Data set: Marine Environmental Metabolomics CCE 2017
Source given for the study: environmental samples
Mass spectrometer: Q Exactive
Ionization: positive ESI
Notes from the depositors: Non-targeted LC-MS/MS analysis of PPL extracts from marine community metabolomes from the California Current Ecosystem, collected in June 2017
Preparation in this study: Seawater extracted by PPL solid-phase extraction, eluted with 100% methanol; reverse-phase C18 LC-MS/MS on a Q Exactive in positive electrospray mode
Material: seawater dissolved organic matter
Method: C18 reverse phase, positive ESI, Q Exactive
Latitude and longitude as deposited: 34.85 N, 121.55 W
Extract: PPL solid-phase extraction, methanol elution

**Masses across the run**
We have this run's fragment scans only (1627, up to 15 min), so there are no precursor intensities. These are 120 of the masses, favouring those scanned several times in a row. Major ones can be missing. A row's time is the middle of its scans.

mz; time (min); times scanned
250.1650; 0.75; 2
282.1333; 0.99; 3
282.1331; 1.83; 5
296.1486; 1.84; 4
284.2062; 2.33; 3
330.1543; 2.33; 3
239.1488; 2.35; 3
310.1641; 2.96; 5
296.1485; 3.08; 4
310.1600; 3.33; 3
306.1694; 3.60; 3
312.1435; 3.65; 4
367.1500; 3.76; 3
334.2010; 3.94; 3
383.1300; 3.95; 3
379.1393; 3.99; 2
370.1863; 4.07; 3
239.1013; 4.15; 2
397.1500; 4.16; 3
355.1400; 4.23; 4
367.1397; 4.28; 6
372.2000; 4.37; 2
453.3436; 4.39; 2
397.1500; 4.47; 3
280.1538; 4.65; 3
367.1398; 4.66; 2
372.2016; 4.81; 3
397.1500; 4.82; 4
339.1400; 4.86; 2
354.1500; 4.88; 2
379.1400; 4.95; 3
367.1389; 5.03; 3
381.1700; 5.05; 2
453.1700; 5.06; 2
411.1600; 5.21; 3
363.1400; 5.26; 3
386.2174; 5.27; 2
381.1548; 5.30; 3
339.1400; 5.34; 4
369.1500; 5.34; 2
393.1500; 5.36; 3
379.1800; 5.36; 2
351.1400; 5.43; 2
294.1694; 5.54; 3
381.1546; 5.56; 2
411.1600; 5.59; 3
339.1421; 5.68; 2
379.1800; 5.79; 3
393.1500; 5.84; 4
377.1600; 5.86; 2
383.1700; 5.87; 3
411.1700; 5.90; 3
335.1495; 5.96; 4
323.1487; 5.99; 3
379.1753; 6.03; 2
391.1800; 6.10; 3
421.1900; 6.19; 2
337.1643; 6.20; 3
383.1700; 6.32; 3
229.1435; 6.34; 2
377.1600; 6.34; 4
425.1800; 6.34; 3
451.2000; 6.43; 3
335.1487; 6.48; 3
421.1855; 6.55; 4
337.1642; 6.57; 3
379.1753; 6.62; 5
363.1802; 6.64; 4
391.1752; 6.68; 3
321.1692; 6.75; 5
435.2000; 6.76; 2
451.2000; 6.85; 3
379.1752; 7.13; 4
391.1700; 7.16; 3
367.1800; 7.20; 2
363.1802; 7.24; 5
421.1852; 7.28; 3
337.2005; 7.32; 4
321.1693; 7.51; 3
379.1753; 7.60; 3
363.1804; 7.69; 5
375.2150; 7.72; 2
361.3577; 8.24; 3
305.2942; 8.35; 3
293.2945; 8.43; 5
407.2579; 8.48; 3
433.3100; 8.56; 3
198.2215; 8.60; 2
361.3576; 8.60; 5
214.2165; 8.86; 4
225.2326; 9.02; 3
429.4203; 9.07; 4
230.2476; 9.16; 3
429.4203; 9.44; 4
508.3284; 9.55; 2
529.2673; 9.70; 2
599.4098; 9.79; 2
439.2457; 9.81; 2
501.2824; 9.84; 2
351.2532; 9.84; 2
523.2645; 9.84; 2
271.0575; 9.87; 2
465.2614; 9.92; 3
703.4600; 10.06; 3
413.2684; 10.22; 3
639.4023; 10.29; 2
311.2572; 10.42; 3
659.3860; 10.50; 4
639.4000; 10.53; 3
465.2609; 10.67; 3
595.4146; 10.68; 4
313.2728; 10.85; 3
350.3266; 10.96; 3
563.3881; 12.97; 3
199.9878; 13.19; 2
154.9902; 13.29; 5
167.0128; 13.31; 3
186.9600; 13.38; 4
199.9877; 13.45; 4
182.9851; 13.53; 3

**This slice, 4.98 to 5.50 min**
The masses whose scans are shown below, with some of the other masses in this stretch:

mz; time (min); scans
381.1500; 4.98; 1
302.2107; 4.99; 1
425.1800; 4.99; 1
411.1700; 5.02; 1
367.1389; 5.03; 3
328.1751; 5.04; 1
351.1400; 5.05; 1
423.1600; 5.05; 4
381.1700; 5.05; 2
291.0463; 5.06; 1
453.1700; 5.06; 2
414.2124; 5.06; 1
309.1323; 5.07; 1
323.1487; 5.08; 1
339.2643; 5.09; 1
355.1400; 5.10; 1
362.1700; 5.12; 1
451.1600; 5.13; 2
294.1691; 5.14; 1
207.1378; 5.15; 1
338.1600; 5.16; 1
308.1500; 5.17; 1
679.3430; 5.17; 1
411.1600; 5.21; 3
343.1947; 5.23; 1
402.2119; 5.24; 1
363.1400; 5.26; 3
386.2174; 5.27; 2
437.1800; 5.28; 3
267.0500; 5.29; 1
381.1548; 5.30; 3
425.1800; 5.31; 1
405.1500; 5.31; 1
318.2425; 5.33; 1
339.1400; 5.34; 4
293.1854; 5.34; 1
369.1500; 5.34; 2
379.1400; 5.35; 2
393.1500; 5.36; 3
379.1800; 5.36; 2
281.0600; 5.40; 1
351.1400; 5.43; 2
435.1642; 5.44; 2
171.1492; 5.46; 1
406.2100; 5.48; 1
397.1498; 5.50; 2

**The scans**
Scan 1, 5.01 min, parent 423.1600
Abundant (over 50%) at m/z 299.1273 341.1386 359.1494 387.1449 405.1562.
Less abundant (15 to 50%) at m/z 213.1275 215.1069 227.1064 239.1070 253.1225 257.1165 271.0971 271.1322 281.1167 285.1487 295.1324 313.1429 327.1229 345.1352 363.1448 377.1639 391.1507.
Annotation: Reads as calcium adduct ion (CaC16H33NO7S+). A better scan would help confirm this.

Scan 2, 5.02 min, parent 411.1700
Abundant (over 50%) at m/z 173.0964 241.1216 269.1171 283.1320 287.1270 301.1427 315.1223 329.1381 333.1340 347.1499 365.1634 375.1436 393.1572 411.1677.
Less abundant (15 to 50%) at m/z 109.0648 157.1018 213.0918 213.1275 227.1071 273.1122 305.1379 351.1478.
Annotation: Reads as calcium adduct ion (CaC16H34NO6Cl+).

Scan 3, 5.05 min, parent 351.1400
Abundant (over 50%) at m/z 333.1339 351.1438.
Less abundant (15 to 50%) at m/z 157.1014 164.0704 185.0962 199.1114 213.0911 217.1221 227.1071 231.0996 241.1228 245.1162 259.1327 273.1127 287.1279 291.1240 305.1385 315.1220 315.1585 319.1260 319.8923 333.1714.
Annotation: By mass alone: 157.1014 C12H13+. No confident formula. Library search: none.

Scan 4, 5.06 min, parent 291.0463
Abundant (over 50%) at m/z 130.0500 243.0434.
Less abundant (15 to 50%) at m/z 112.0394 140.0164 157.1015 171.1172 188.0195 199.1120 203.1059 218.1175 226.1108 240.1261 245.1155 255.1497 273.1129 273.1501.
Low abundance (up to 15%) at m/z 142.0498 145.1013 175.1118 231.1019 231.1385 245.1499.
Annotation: Ion formula probably C10H15N2O4S2+. A better scan would help confirm this.

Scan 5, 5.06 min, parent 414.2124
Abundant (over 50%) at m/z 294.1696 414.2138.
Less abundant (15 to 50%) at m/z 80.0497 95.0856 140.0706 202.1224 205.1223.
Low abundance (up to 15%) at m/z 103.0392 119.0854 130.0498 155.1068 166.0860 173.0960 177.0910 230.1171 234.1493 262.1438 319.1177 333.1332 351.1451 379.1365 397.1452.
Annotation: Ion formula probably C20H32NO8+. This ion alone may not settle the call.
Assigned peaks:
  80.0497 = C5H6N+
  95.0856 = C7H11+
  103.0392 = C4H7O3+
  119.0854 = C9H11+
  130.0498 = C5H8NO3+
  140.0706 = C7H10NO2+
  155.1068 = C9H15O2+
  166.0860 = C9H12NO2+
  173.0960 = C12H13O+
  177.0910 = C11H13O2+
  202.1224 = C13H16NO+
  205.1223 = C13H17O2+
  234.1493 = C14H20NO2+
  262.1438 = C15H20NO3+
  294.1696 = C16H24NO4+
  319.1177 = C17H19O6+
  333.1332 = C18H21O6+
  351.1451 = C18H23O7+
  414.2138 = precursor

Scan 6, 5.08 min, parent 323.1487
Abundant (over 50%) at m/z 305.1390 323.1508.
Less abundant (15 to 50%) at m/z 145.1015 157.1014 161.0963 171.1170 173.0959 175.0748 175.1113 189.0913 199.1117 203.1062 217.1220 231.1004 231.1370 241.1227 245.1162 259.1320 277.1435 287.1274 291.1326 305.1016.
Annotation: C17H23O6+; most likely C17H22O6 as [M+H]+. No structure assigned.
Assigned peaks:
  157.1014 = C12H13+
  161.0963 = C11H13O+
  171.1170 = C13H15+
  173.0959 = C12H13O+
  175.0748 = C11H11O2+
  175.1113 = C12H15O+
  189.0913 = C12H13O2+
  199.1117 = C14H15O+
  203.1062 = C13H15O2+
  217.1220 = C14H17O2+
  241.1227 = C16H17O2+
  277.1435 = C16H21O4+ loss of CH2O2
  287.1274 = C17H19O4+ loss of 2 H2O
  305.1390 = C17H21O5+ loss of H2O
  323.1508 = precursor

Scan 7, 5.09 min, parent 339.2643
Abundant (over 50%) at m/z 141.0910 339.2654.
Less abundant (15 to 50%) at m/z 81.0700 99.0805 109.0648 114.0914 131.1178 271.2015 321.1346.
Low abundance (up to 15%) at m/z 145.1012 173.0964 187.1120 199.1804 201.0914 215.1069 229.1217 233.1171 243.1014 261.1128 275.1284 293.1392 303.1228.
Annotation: Ion formula probably C19H35N2O3+.
Assigned peaks:
  81.0700 = C6H9+
  99.0805 = C6H11O+
  109.0648 = C7H9O+
  114.0914 = C6H12NO+
  131.1178 = C6H15N2O+
  141.0910 = C8H13O2+
  173.0964 = C12H13O+
  199.1804 = C11H23N2O+
  271.2015 = C14H27N2O3+ loss of C5H8
  339.2654 = precursor

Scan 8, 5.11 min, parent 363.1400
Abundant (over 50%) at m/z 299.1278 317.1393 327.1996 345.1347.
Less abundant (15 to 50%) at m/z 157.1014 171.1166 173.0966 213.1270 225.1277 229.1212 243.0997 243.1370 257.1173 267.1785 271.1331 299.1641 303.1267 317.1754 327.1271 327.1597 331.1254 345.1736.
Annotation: By mass alone: 171.1166 C13H15+, 157.1014 C12H13+. No confident formula. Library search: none.

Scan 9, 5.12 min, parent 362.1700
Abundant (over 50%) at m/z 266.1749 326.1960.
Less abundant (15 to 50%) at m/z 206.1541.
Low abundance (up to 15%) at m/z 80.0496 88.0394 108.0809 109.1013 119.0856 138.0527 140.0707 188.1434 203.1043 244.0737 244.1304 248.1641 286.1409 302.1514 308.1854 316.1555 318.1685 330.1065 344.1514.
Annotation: By mass alone: 140.0707 C7H10NO2+, 109.1013 C8H13+, 88.0394 C3H6NO2+, 80.0496 C5H6N+. No confident formula. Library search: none.

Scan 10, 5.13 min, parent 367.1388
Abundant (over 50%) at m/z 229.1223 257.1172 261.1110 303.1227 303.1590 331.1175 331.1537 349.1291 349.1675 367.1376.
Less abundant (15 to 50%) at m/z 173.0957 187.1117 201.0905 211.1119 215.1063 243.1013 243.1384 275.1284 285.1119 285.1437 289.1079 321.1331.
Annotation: C18H23O8+; most likely C18H22O8 as [M+H]+. No structure assigned.
Assigned peaks:
  173.0957 = C12H13O+
  187.1117 = C13H15O+
  201.0905 = C13H13O2+
  211.1119 = C15H15O+
  215.1063 = C14H15O2+
  229.1223 = C15H17O2+
  243.1013 = C15H15O3+
  243.1384 = C16H19O2+
  257.1172 = C16H17O3+
  275.1284 = C16H19O4+ loss of C2H4O4
  285.1119 = C17H17O4+
  289.1079 = C16H17O5+ loss of C2H6O3
  303.1227 = C17H19O5+ loss of CH2O2 + H2O
  321.1331 = C17H21O6+ loss of CH2O2
  331.1175 = C18H19O6+ loss of 2 H2O
  349.1291 = C18H21O7+ loss of H2O
  367.1376 = precursor

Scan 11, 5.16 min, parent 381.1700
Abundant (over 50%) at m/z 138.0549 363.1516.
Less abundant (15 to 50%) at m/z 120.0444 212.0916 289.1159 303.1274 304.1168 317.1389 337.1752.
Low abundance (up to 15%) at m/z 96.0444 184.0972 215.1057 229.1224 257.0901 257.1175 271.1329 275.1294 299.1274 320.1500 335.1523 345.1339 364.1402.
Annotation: By mass alone: 138.0549 C7H8NO2+, 96.0444 C5H6NO+. No confident formula. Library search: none.

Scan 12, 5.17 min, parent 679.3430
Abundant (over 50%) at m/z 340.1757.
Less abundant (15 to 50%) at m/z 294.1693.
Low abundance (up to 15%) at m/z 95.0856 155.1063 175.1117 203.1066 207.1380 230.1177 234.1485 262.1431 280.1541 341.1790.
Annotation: Ion formula probably C34H51N2O12+. This ion alone may not settle the call.
Assigned peaks:
  95.0856 = C7H11+
  175.1117 = C12H15O+
  203.1066 = C13H15O2+
  207.1380 = C13H19O2+
  262.1431 = C15H20NO3+
  294.1693 = C16H24NO4+
  340.1757 = C17H26NO6+

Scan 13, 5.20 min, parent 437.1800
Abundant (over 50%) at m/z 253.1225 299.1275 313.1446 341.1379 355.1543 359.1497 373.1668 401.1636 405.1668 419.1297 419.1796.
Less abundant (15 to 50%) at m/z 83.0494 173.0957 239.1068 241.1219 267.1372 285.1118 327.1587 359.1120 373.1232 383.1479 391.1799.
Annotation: C22H29O9+; most likely C22H28O9 as [M+H]+. No structure assigned.
Assigned peaks:
  83.0494 = C5H7O+
  173.0957 = C12H13O+
  239.1068 = C16H15O2+
  241.1219 = C16H17O2+
  253.1225 = C17H17O2+
  267.1372 = C18H19O2+
  285.1118 = C17H17O4+
  299.1275 = C18H19O4+
  313.1446 = C19H21O4+
  327.1587 = C20H23O4+
  341.1379 = C20H21O5+
  355.1543 = C21H23O5+
  359.1120 = C19H19O7+
  359.1497 = C20H23O6+ loss of C2H6O3
  383.1479 = C22H23O6+ loss of 3 H2O

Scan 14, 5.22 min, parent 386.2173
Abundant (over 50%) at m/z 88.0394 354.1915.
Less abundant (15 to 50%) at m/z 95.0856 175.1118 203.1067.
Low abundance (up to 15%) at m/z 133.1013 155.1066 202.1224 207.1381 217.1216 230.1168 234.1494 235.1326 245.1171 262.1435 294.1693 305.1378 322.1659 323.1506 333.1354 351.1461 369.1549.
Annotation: C19H32NO7+; most likely C19H31NO7 as [M+H]+. No structure assigned.
Assigned peaks:
  88.0394 = C3H6NO2+
  95.0856 = C7H11+
  133.1013 = C10H13+
  155.1066 = C9H15O2+
  175.1118 = C12H15O+
  202.1224 = C13H16NO+
  203.1067 = C13H15O2+
  207.1381 = C13H19O2+
  234.1494 = C14H20NO2+
  235.1326 = C14H19O3+
  294.1693 = C16H24NO4+ loss of C3H8O3
  305.1378 = C17H21O5+
  322.1659 = C17H24NO5+
  354.1915 = C18H28NO6+ loss of CH4O

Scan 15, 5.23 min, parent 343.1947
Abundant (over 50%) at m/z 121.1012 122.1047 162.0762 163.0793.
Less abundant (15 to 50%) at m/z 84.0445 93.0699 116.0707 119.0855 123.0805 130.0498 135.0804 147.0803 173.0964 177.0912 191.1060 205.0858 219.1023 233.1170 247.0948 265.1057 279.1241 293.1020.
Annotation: Ion formula probably C17H28NO6+. What was isolated is the M+1 isotope of that ion.

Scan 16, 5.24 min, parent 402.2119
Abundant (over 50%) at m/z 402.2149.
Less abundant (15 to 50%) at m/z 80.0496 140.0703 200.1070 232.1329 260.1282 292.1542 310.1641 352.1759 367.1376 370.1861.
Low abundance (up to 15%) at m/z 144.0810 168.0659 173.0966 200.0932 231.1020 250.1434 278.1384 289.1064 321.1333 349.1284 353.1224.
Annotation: Mass differences fit CH4O to 370.1861. Candidate ion formulas, none certain: C19H32NO8+ 0.64. If C19H32NO8+: assigned product ions: 370.1861 C18H28NO7+, 352.1759 C18H26NO6+, 321.1333 C17H21O6+, 310.1641 C16H24NO5+, 292.1542 C16H22NO4+, 289.1064 C16H17O5+, 250.1434 C14H20NO3+, 200.1070 C13H14NO+, 173.0966 C12H13O+, 168.0659 C8H10NO3+. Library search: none.

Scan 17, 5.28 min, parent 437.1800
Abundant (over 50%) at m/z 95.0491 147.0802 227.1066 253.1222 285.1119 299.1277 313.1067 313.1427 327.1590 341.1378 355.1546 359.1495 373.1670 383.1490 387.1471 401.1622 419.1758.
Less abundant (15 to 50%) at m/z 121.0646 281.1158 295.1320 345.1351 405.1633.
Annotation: Ion formula probably C22H29O9+. Class: Prenol lipids.
Assigned peaks:
  95.0491 = C6H7O+
  121.0646 = C8H9O+
  147.0802 = C10H11O+
  227.1066 = C15H15O2+
  253.1222 = C17H17O2+
  285.1119 = C17H17O4+
  295.1320 = C19H19O3+
  299.1277 = C18H19O4+
  313.1427 = C19H21O4+
  327.1590 = C20H23O4+
  341.1378 = C20H21O5+
  355.1546 = C21H23O5+
  359.1495 = C20H23O6+ loss of C2H6O3
  383.1490 = C22H23O6+ loss of 3 H2O
Ranked candidates for C22H28O9 [M+H]+:
  holocanthone, CC(=O)OC1C(=O)OC2CC3C(C)=CC(=O)C(O)C3(C)C3C4(O)OCC23C1C(C)C4O: 0.38
  none of these: 0.62

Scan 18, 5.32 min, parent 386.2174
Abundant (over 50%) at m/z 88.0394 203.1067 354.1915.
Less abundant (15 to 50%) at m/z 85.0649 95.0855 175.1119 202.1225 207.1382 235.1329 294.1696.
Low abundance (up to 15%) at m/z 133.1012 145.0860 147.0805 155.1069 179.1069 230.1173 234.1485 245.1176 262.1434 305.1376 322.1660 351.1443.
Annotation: C19H32NO7+; most likely C19H31NO7 as [M+H]+. No structure assigned.
Assigned peaks:
  85.0649 = C5H9O+
  88.0394 = C3H6NO2+
  95.0855 = C7H11+
  133.1012 = C10H13+
  147.0805 = C10H11O+
  155.1069 = C9H15O2+
  175.1119 = C12H15O+
  179.1069 = C11H15O2+
  202.1225 = C13H16NO+
  203.1067 = C13H15O2+
  207.1382 = C13H19O2+
  234.1485 = C14H20NO2+
  235.1329 = C14H19O3+
  294.1696 = C16H24NO4+ loss of C3H8O3
  305.1376 = C17H21O5+
  322.1660 = C17H24NO5+
  354.1915 = C18H28NO6+ loss of CH4O

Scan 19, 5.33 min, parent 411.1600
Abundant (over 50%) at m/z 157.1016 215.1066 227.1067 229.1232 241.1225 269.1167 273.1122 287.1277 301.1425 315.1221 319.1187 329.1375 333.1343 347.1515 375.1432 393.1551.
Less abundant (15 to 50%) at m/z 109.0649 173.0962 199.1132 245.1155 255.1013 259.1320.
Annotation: Reads as calcium adduct ion (CaC15H33NO7S+).

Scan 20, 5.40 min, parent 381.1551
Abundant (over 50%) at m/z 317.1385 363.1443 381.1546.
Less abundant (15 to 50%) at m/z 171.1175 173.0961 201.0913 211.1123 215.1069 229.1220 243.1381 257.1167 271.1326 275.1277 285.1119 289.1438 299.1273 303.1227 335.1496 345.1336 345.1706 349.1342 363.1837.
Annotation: Ion formula probably C19H25O8+.
Assigned peaks:
  171.1175 = C13H15+
  173.0961 = C12H13O+
  201.0913 = C13H13O2+
  211.1123 = C15H15O+
  215.1069 = C14H15O2+
  229.1220 = C15H17O2+
  243.1381 = C16H19O2+
  257.1167 = C16H17O3+
  271.1326 = C17H19O3+
  275.1277 = C16H19O4+
  285.1119 = C17H17O4+
  289.1438 = C17H21O4+ loss of C2H4O4
  299.1273 = C18H19O4+
  303.1227 = C17H19O5+ loss of C2H6O3
  317.1385 = C18H21O5+ loss of CH2O2 + H2O
  335.1496 = C18H23O6+ loss of CH2O2
  345.1336 = C19H21O6+ loss of 2 H2O
  363.1443 = C19H23O7+ loss of H2O
  381.1546 = precursor

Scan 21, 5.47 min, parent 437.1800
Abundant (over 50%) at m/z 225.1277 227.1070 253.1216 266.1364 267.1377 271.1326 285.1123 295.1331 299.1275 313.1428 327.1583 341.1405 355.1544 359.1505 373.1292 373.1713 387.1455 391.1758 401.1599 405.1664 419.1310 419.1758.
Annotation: Ion formula C22H29O9+; adduct and structure open. A better scan would help confirm this.
Assigned peaks:
  225.1277 = C16H17O+
  227.1070 = C15H15O2+
  253.1216 = C17H17O2+
  267.1377 = C18H19O2+
  271.1326 = C17H19O3+
  285.1123 = C17H17O4+
  295.1331 = C19H19O3+
  299.1275 = C18H19O4+
  313.1428 = C19H21O4+
  327.1583 = C20H23O4+
  355.1544 = C21H23O5+
  373.1292 = C20H21O7+
  391.1758 = C21H27O7+ loss of CH2O2
  401.1599 = C22H25O7+ loss of 2 H2O
Ranked candidates for C22H28O9 [M+H]+:
  holocanthone, CC(=O)OC1C(=O)OC2CC3C(C)=CC(=O)C(O)C3(C)C3C4(O)OCC23C1C(C)C4O: 0.22
  Samaderine X, CC(=O)OC1C(=O)OC2CC3C(C)=CC(=O)C(O)C3(C)C3C(O)C(O)C4(C)OCC23C14: 0.10
  COC1C(=O)OC2OC34C(=O)OC5CC(C(C)(C)C)C21C53CC1OC(=O)C(C)C14OC: 0.06
  none of these: 0.62

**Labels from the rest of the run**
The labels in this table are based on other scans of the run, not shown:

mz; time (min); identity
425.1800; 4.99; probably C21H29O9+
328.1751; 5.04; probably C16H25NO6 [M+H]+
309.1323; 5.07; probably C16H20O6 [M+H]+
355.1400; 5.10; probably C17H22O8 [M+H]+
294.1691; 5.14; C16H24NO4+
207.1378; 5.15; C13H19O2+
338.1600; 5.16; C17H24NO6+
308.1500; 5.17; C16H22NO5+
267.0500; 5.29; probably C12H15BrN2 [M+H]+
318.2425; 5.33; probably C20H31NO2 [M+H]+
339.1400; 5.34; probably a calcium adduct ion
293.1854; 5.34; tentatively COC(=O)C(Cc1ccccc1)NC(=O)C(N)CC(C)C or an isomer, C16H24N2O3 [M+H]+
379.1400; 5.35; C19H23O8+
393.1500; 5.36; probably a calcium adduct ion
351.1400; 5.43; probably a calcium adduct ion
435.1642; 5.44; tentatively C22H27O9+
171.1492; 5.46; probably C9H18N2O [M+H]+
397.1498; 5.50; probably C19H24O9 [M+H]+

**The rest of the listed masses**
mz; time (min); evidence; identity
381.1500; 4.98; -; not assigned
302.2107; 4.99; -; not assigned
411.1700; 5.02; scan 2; probably a calcium adduct ion
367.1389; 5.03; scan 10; probably C18H22O8 [M+H]+
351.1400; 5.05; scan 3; not assigned
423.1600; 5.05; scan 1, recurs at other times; probably a calcium adduct ion (perhaps background, or a peak's tail)
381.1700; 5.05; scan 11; not assigned
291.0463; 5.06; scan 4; tentatively C10H15N2O4S2+
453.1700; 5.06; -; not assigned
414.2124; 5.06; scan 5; tentatively C20H32NO8+
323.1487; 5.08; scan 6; probably C17H22O6 [M+H]+
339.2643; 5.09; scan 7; tentatively C19H35N2O3+
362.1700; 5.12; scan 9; not assigned
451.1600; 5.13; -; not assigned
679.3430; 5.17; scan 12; tentatively C34H51N2O12+
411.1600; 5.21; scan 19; probably a calcium adduct ion
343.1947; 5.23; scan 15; perhaps an isotope peak of C17H28NO6+
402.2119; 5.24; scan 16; not assigned
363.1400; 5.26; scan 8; not assigned
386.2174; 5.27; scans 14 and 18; probably C19H31NO7 [M+H]+
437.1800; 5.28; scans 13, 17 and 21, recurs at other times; probably C22H28O9 [M+H]+ (perhaps background, or a peak's tail)
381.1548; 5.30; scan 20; tentatively C19H25O8+
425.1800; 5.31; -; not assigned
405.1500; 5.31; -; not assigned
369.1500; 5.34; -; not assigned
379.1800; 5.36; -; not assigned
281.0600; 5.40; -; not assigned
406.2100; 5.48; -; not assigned